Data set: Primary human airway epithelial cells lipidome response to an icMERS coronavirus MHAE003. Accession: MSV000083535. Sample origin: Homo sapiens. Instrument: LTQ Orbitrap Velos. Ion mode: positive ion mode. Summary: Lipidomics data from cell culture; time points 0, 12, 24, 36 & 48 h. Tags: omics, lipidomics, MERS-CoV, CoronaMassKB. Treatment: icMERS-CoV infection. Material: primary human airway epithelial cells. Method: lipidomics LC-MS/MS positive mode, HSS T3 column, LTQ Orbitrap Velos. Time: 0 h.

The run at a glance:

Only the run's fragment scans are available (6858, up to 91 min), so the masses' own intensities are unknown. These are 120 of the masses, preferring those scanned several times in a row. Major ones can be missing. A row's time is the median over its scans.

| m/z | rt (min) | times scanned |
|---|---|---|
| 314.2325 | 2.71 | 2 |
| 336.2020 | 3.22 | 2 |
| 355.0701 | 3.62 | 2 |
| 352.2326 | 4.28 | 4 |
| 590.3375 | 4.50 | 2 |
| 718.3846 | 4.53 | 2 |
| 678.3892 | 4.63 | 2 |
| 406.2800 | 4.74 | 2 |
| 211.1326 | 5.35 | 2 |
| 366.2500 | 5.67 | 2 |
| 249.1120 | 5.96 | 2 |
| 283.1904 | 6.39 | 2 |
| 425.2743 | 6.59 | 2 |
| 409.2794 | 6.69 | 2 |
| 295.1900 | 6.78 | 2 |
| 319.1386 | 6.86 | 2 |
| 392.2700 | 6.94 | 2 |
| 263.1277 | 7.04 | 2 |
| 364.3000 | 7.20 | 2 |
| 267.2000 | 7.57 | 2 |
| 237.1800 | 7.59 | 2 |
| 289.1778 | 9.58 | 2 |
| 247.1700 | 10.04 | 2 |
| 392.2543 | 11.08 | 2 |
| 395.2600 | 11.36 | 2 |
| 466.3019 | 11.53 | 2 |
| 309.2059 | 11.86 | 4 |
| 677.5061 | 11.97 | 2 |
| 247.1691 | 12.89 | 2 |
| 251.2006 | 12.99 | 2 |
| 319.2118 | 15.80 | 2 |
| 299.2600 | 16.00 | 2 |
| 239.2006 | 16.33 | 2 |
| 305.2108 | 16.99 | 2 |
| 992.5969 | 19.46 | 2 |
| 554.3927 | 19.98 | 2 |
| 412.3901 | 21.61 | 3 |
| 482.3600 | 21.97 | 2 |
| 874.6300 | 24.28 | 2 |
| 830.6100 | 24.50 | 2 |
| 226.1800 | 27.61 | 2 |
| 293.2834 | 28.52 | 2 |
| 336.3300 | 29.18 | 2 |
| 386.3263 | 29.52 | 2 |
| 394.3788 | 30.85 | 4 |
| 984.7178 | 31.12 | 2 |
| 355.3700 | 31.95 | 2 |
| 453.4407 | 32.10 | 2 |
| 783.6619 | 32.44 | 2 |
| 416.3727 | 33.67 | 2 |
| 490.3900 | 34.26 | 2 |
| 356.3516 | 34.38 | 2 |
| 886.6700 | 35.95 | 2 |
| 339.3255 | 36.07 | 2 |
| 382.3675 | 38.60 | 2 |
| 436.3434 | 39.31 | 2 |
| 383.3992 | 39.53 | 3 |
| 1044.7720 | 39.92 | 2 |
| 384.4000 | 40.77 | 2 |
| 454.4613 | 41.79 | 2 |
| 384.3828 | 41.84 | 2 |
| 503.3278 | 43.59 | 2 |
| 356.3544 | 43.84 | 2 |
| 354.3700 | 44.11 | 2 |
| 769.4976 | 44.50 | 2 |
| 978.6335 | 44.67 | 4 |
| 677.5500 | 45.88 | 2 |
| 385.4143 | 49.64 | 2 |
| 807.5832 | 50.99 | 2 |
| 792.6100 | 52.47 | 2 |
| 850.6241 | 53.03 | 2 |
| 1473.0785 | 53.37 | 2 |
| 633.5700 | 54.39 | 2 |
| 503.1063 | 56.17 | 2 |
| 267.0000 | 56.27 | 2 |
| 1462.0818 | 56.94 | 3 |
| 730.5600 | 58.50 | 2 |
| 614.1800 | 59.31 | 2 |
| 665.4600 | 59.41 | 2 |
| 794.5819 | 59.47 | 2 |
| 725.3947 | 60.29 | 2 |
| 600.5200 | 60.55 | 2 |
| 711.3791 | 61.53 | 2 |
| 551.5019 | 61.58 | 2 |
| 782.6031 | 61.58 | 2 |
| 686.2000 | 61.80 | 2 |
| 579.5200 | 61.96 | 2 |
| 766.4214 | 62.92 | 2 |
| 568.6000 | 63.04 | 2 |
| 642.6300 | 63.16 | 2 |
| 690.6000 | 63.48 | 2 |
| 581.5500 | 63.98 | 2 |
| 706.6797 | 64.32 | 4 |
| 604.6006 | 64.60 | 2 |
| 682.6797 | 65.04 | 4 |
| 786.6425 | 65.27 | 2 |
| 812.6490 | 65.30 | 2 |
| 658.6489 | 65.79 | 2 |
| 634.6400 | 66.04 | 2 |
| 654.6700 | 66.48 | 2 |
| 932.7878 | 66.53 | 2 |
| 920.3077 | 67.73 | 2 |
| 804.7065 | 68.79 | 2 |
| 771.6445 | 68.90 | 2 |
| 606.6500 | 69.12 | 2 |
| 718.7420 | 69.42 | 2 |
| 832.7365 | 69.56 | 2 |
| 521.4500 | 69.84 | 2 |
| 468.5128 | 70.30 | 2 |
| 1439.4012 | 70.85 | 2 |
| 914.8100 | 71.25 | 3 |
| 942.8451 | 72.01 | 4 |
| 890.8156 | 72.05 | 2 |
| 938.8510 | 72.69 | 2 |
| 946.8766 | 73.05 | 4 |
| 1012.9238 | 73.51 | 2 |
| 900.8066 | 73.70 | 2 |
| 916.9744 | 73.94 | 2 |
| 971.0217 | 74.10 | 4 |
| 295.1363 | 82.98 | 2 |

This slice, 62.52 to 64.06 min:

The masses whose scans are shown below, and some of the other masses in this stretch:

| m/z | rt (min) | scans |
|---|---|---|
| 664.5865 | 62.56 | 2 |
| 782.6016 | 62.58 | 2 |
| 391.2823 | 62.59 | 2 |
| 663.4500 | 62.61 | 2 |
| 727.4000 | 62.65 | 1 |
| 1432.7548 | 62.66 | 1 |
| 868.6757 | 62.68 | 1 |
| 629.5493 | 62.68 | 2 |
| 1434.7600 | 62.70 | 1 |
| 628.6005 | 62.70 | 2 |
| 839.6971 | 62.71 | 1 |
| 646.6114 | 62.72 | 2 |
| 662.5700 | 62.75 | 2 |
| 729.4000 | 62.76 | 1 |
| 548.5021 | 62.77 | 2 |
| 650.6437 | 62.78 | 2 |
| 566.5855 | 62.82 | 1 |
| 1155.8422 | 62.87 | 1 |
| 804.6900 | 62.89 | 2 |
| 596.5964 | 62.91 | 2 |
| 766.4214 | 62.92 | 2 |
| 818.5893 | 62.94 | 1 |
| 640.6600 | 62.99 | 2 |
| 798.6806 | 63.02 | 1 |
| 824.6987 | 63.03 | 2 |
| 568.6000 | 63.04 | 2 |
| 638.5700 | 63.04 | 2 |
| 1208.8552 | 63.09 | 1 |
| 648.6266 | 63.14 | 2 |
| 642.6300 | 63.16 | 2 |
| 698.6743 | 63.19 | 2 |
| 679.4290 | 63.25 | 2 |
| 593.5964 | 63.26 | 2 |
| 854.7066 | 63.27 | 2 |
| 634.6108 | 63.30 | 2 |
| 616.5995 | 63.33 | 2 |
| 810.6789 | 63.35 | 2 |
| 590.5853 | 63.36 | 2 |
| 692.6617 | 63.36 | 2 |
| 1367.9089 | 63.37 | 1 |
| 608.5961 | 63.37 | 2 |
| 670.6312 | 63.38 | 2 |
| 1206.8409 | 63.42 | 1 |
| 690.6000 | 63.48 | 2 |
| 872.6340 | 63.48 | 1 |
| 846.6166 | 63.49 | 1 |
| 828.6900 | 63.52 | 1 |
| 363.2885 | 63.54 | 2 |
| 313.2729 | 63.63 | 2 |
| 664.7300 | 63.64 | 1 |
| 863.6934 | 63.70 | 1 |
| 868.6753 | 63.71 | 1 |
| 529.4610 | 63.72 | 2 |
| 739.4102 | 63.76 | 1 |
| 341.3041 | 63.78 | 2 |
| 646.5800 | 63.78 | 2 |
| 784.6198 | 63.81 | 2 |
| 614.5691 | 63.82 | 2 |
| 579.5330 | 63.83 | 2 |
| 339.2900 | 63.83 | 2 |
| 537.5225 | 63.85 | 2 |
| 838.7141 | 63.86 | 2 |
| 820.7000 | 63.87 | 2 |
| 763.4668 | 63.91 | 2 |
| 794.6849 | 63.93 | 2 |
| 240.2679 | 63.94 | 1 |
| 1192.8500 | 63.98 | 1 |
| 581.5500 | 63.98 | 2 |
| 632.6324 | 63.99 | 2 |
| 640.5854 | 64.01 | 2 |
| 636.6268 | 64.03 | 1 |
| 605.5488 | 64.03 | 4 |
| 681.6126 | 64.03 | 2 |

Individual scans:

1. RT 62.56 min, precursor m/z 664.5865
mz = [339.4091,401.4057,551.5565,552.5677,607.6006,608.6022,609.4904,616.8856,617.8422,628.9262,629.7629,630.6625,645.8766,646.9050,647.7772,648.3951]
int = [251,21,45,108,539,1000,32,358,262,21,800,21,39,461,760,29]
Tentative composition C41H78NO5+. This scan alone may not settle the call. Much of the strong signal is not assigned to this ion.

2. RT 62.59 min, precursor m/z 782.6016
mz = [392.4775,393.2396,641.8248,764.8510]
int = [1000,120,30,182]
Tentative composition C45H85NO7P+. Much of the strong signal is not assigned to this ion.

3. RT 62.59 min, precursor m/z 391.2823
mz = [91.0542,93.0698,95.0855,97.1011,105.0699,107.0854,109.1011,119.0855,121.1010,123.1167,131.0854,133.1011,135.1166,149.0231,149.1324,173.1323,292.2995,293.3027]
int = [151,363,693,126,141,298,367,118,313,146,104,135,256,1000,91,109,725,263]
Ion C24H39O4+, likely [M+H]+ of C24H38O4; structure open. Estimated probability 0.75.

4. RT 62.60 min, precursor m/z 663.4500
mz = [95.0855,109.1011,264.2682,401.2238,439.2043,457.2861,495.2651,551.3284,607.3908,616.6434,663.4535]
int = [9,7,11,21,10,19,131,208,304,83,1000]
Precursor loses C4H8 to 607.3908. Likely Tris(2,4-di-tert-butylphenyl)phosphate, CC(C)(C)c1ccc(OP(=O)(Oc2ccc(C(C)(C)C)cc2C(C)(C)C)Oc2ccc(C(C)(C)C)cc2C(C)(C)C)c(C(C)(C)C)c1 or a close isomer (C42H63O4P, [M+H]+). Estimated probability 0.75. Likely class: Organic phosphoric acids and derivatives.
Possible structures for C42H63O4P [M+H]+ (probability): Tris(2,4-di-tert-butylphenyl)phosphate, CC(C)(C)c1ccc(OP(=O)(Oc2ccc(C(C)(C)C)cc2C(C)(C)C)Oc2ccc(C(C)(C)C)cc2C(C)(C)C)c(C(C)(C)C)c1 (38%); none of these (62%)

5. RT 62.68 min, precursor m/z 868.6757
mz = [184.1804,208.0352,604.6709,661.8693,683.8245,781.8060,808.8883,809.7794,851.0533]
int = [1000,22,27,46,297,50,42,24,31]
Tentative composition C50H95NO8P+. This scan alone may not settle the call.

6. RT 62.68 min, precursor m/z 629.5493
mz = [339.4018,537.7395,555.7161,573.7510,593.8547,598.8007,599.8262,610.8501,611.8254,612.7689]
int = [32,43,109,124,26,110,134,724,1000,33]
Reads as inorganic or metal-containing ion. Estimated probability 0.80.

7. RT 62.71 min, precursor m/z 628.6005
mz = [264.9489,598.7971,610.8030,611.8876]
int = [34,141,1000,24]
Reads as inorganic or metal-containing ion. This scan alone may not settle the call. Estimated probability 0.78.

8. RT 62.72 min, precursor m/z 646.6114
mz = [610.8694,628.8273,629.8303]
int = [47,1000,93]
Ion formula C42H80NO3+; adduct and structure open. This scan alone may not settle the call. Much of the strong signal is not assigned to this ion.

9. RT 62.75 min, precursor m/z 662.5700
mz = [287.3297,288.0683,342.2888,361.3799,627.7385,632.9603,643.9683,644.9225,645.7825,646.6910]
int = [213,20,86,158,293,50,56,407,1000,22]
Reads as inorganic or metal-containing ion. Estimated probability 0.65.

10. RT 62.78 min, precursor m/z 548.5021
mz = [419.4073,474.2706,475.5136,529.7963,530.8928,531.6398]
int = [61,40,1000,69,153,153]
Tentative composition C35H66NO3+. This scan alone may not settle the call. Estimated probability 0.75.

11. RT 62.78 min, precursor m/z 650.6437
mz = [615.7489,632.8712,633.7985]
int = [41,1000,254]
Ion formula C42H84NO3+; adduct and structure open. This scan alone may not settle the call. Much of the strong signal is not assigned to this ion.

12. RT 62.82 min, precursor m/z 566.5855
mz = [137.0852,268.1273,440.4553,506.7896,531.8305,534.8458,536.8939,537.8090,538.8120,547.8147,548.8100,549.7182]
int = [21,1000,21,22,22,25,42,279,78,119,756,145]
Reads as inorganic or metal-containing ion. Estimated probability 0.65.

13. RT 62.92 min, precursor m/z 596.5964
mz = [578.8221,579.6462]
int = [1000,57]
Tentative composition C38H78NO3+. Much of the strong signal is not assigned to this ion.

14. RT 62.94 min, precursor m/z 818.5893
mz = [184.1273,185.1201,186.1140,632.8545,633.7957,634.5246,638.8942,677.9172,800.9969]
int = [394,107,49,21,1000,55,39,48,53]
Tentative composition C44H85NO10P+. This scan alone may not settle the call. Much of the strong signal is not assigned to this ion.

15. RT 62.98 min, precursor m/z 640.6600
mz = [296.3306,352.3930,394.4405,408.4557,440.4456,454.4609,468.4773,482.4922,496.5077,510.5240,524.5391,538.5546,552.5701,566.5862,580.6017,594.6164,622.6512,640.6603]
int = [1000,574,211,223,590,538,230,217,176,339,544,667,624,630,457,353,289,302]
Precursor loses H2O to 622.6512, C2H6O to 594.6164. Ranked ion formulas (unconfirmed): C41H86NO3+ 0.85. The first would be C41H85NO3 as [M+H]+. Under C41H86NO3+: assigned ions: 566.5862 C37H76NO2+, 552.5701 C36H74NO2+, 538.5546 C35H72NO2+, 440.4456 C28H58NO2+, 352.3930 C24H50N+, 296.3306 C20H42N+.

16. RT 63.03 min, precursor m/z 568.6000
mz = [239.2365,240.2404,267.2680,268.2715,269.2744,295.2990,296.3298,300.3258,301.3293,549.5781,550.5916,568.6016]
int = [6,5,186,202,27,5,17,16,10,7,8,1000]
Reads as inorganic or metal-containing ion. This scan alone may not settle the call. Estimated probability 0.64.

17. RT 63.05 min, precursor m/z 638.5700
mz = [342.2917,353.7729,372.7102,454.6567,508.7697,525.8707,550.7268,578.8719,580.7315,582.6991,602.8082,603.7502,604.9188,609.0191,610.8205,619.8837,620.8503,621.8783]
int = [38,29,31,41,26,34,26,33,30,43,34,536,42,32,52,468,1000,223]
Ion formula C39H76NO5+; adduct and structure open. This scan alone may not settle the call.

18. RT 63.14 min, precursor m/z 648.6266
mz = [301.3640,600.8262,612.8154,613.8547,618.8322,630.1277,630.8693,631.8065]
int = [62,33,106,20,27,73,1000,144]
Reads as inorganic or metal-containing ion. Estimated probability 0.80.

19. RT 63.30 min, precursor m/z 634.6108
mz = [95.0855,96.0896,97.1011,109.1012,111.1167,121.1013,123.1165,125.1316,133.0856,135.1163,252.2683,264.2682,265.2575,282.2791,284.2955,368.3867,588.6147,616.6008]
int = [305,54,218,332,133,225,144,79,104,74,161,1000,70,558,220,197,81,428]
Fragment formulas: 282.2791 C18H36NO+, 264.2682 C18H34N+. Fragments are those of a ceramide. Mass fits Cer 18:1;O2/23:1, C41H79NO3, as [M+H]+.

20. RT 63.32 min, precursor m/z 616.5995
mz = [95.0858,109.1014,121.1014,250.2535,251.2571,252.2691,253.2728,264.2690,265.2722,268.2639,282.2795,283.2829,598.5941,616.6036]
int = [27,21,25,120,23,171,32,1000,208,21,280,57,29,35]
Comes out with scan 19, and together they fit one molecule, C41H79NO3, as [M+H]+ there and [M+H-H2O]+ here. The ion is then C41H78NO2+.

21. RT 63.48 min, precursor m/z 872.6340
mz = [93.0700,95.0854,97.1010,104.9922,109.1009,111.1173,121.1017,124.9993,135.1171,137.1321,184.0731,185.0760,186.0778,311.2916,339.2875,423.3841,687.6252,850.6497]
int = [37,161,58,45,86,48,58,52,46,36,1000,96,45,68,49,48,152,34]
Fragment formulas: 184.0731 C5H15NO4P+, 95.0854 C7H11+. Ion C48H91NO10P+, likely [M+H]+ of C48H90NO10P; structure open. Estimated probability 0.96. Likely class: Glycerophospholipids.

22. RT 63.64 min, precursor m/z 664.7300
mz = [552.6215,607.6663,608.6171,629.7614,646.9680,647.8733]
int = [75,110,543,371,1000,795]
Reads as inorganic or metal-containing ion. Estimated probability 0.65.

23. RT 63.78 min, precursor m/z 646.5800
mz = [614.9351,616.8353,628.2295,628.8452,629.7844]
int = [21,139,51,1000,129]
Reads as inorganic or metal-containing ion. Estimated probability 0.65.

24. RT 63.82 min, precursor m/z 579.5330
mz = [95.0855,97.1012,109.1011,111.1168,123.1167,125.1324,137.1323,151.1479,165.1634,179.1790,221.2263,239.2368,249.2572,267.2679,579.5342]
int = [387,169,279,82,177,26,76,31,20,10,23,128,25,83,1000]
Tentative composition C37H71O4+.

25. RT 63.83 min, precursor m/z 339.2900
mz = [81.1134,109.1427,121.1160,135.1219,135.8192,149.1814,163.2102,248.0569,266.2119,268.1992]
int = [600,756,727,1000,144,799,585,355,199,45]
Ion formula C21H39O3+; adduct and structure open. This scan alone may not settle the call. Much of the strong signal is not assigned to this ion.

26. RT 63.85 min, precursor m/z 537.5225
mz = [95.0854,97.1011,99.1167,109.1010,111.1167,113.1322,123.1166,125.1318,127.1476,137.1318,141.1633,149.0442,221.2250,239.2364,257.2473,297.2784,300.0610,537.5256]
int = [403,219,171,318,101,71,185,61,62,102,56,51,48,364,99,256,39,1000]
Low-mass fragments fit 123.1166 C9H15+, 109.1010 C8H13+, 99.1167 C7H15+, 97.1011 C7H13+, 95.0854 C7H11+. Ranked ion formulas (unconfirmed): C35H69O3+ 0.79. The first would be C35H68O3 as [M+H]+.

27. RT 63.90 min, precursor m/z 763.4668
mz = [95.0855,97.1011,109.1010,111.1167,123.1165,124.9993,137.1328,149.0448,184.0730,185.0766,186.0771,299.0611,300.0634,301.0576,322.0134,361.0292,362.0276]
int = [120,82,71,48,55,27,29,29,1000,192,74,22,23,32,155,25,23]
Low-mass fragments fit 123.1165 C9H15+, 109.1010 C8H13+, 97.1011 C7H13+, 95.0855 C7H11+.

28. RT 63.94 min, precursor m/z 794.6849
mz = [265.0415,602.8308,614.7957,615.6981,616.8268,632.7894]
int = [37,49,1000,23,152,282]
Ion formula C48H92NO7+; adduct and structure open. This scan alone may not settle the call. Much of the strong signal is not assigned to this ion.

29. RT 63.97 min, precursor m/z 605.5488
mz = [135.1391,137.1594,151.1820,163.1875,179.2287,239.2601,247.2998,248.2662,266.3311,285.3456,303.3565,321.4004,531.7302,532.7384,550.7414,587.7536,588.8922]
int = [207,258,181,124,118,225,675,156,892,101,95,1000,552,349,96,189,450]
Ion formula C39H73O4+; adduct and structure open. This scan alone may not settle the call.

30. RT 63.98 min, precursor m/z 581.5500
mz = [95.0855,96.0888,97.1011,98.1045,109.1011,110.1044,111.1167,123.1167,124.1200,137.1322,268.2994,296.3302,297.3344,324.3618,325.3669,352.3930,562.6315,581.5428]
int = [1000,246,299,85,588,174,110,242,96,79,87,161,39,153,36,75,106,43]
Tentative composition C37H73O4+. This scan alone may not settle the call. Estimated probability 0.68.

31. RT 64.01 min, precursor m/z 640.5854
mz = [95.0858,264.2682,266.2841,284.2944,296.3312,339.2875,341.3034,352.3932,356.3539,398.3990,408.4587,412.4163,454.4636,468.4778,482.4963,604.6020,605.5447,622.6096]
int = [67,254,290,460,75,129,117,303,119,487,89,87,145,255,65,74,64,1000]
Assigned ions: 398.3990 C25H52NO2+, 352.3932 C24H50N+, 284.2944 C18H38NO+. Ion formula C39H78NO5+; adduct and structure open. Estimated probability 0.99. Likely class: Glycerolipids.

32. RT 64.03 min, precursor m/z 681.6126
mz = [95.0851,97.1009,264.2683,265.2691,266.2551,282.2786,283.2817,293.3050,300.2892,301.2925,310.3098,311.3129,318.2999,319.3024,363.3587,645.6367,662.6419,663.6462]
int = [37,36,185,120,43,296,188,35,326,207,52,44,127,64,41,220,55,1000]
Ion formula C41H81N2O5+; adduct and structure open. This ion alone may not settle the call. Much of the strong signal is not assigned to this ion.

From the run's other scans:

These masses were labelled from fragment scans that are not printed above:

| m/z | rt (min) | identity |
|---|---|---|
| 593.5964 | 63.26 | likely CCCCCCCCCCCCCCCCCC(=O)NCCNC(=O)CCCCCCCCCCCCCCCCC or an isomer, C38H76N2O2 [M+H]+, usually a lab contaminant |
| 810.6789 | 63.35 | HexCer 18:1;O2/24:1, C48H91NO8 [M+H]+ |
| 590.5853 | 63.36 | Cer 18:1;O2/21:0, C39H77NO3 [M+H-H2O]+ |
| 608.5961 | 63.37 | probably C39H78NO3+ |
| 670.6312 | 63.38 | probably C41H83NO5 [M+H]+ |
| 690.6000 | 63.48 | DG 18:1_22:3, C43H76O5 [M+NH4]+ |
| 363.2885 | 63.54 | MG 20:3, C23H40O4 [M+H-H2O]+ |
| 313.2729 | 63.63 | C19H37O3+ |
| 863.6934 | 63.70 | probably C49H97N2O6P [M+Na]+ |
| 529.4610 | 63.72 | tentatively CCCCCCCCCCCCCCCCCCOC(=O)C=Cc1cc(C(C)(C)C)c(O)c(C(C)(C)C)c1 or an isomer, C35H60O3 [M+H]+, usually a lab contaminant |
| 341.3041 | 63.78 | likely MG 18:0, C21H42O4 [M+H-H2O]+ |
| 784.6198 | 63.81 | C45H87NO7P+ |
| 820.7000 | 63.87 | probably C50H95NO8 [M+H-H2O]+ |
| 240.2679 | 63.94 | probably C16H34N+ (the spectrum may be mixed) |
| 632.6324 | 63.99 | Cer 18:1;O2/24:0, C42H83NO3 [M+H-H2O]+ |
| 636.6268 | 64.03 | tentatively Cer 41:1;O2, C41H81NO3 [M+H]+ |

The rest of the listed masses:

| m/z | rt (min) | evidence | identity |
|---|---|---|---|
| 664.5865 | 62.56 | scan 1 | tentatively C41H78NO5+ (the spectrum may be mixed) |
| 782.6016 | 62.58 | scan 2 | tentatively C45H85NO7P+ (the spectrum may be mixed) |
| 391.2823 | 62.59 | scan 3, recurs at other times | probably C24H38O4 [M+H]+ (perhaps background, or a peak's tail) |
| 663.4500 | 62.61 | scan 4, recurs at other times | likely Tris(2,4-di-tert-butylphenyl)phosphate or an isomer, C42H63O4P [M+H]+, usually a lab contaminant (perhaps background, or a peak's tail) |
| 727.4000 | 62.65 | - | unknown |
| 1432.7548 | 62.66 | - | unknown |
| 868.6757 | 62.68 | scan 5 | tentatively C50H95NO8P+ |
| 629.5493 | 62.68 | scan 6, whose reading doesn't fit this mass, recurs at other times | unknown (perhaps background, or a peak's tail) |
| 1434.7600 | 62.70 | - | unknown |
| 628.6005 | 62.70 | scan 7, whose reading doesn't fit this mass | unknown |
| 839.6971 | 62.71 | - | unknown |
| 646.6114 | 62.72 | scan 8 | probably C42H80NO3+ (the spectrum may be mixed) |
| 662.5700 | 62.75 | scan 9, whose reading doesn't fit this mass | unknown |
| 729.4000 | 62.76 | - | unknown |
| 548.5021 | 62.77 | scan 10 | tentatively C35H66NO3+ |
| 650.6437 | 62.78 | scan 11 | probably C42H84NO3+ (the spectrum may be mixed) |
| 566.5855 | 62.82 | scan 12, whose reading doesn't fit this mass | unknown |
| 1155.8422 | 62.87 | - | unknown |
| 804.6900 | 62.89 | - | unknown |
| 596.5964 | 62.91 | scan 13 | tentatively C38H78NO3+ (the spectrum may be mixed) |
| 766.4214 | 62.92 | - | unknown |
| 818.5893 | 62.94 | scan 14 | tentatively C44H85NO10P+ (the spectrum may be mixed) |
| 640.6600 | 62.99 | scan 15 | unknown |
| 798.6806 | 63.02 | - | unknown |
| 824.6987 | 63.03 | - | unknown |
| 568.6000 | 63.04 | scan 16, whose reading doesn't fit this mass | unknown |
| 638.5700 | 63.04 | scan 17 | probably C39H76NO5+ |
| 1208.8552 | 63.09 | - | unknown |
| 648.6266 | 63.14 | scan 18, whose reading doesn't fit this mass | unknown |
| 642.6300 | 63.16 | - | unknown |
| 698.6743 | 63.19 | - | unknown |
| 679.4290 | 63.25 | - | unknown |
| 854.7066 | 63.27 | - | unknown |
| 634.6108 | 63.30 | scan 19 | Cer 18:1;O2/23:1, C41H79NO3 [M+H]+ |
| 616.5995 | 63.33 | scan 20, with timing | probably [M+H-H2O]+ of the molecule that gives 634.6108 (Cer 18:1;O2/23:1) |
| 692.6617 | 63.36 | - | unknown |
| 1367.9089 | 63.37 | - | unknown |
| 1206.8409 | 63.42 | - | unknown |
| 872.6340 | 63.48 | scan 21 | probably C48H90NO10P [M+H]+ |
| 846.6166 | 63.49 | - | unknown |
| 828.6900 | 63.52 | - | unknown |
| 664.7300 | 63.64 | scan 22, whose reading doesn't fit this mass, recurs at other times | unknown (perhaps background, or a peak's tail) |
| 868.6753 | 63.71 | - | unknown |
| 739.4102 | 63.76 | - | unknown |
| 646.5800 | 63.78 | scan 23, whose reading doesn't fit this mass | unknown |
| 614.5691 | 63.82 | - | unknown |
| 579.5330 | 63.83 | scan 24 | tentatively C37H71O4+ |
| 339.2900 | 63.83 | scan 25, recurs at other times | probably C21H39O3+ (the spectrum may be mixed) (perhaps background, or a peak's tail) |
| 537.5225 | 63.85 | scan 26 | unknown |
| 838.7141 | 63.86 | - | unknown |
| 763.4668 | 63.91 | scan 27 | unknown |
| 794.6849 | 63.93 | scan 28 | probably C48H92NO7+ (the spectrum may be mixed) |
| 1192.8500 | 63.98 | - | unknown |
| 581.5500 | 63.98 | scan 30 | tentatively C37H73O4+ |
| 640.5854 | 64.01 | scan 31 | C39H78NO5+ |
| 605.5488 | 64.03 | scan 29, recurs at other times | probably C39H73O4+ (perhaps background, or a peak's tail) |
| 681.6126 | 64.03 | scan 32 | probably C41H81N2O5+ (the spectrum may be mixed) |

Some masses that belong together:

- At 63.30 min, 2 masses probably come from one molecule, Cer 18:1;O2/23:1 (C41H79NO3): 634.6108 [M+H]+ and 616.5995 [M+H-H2O]+.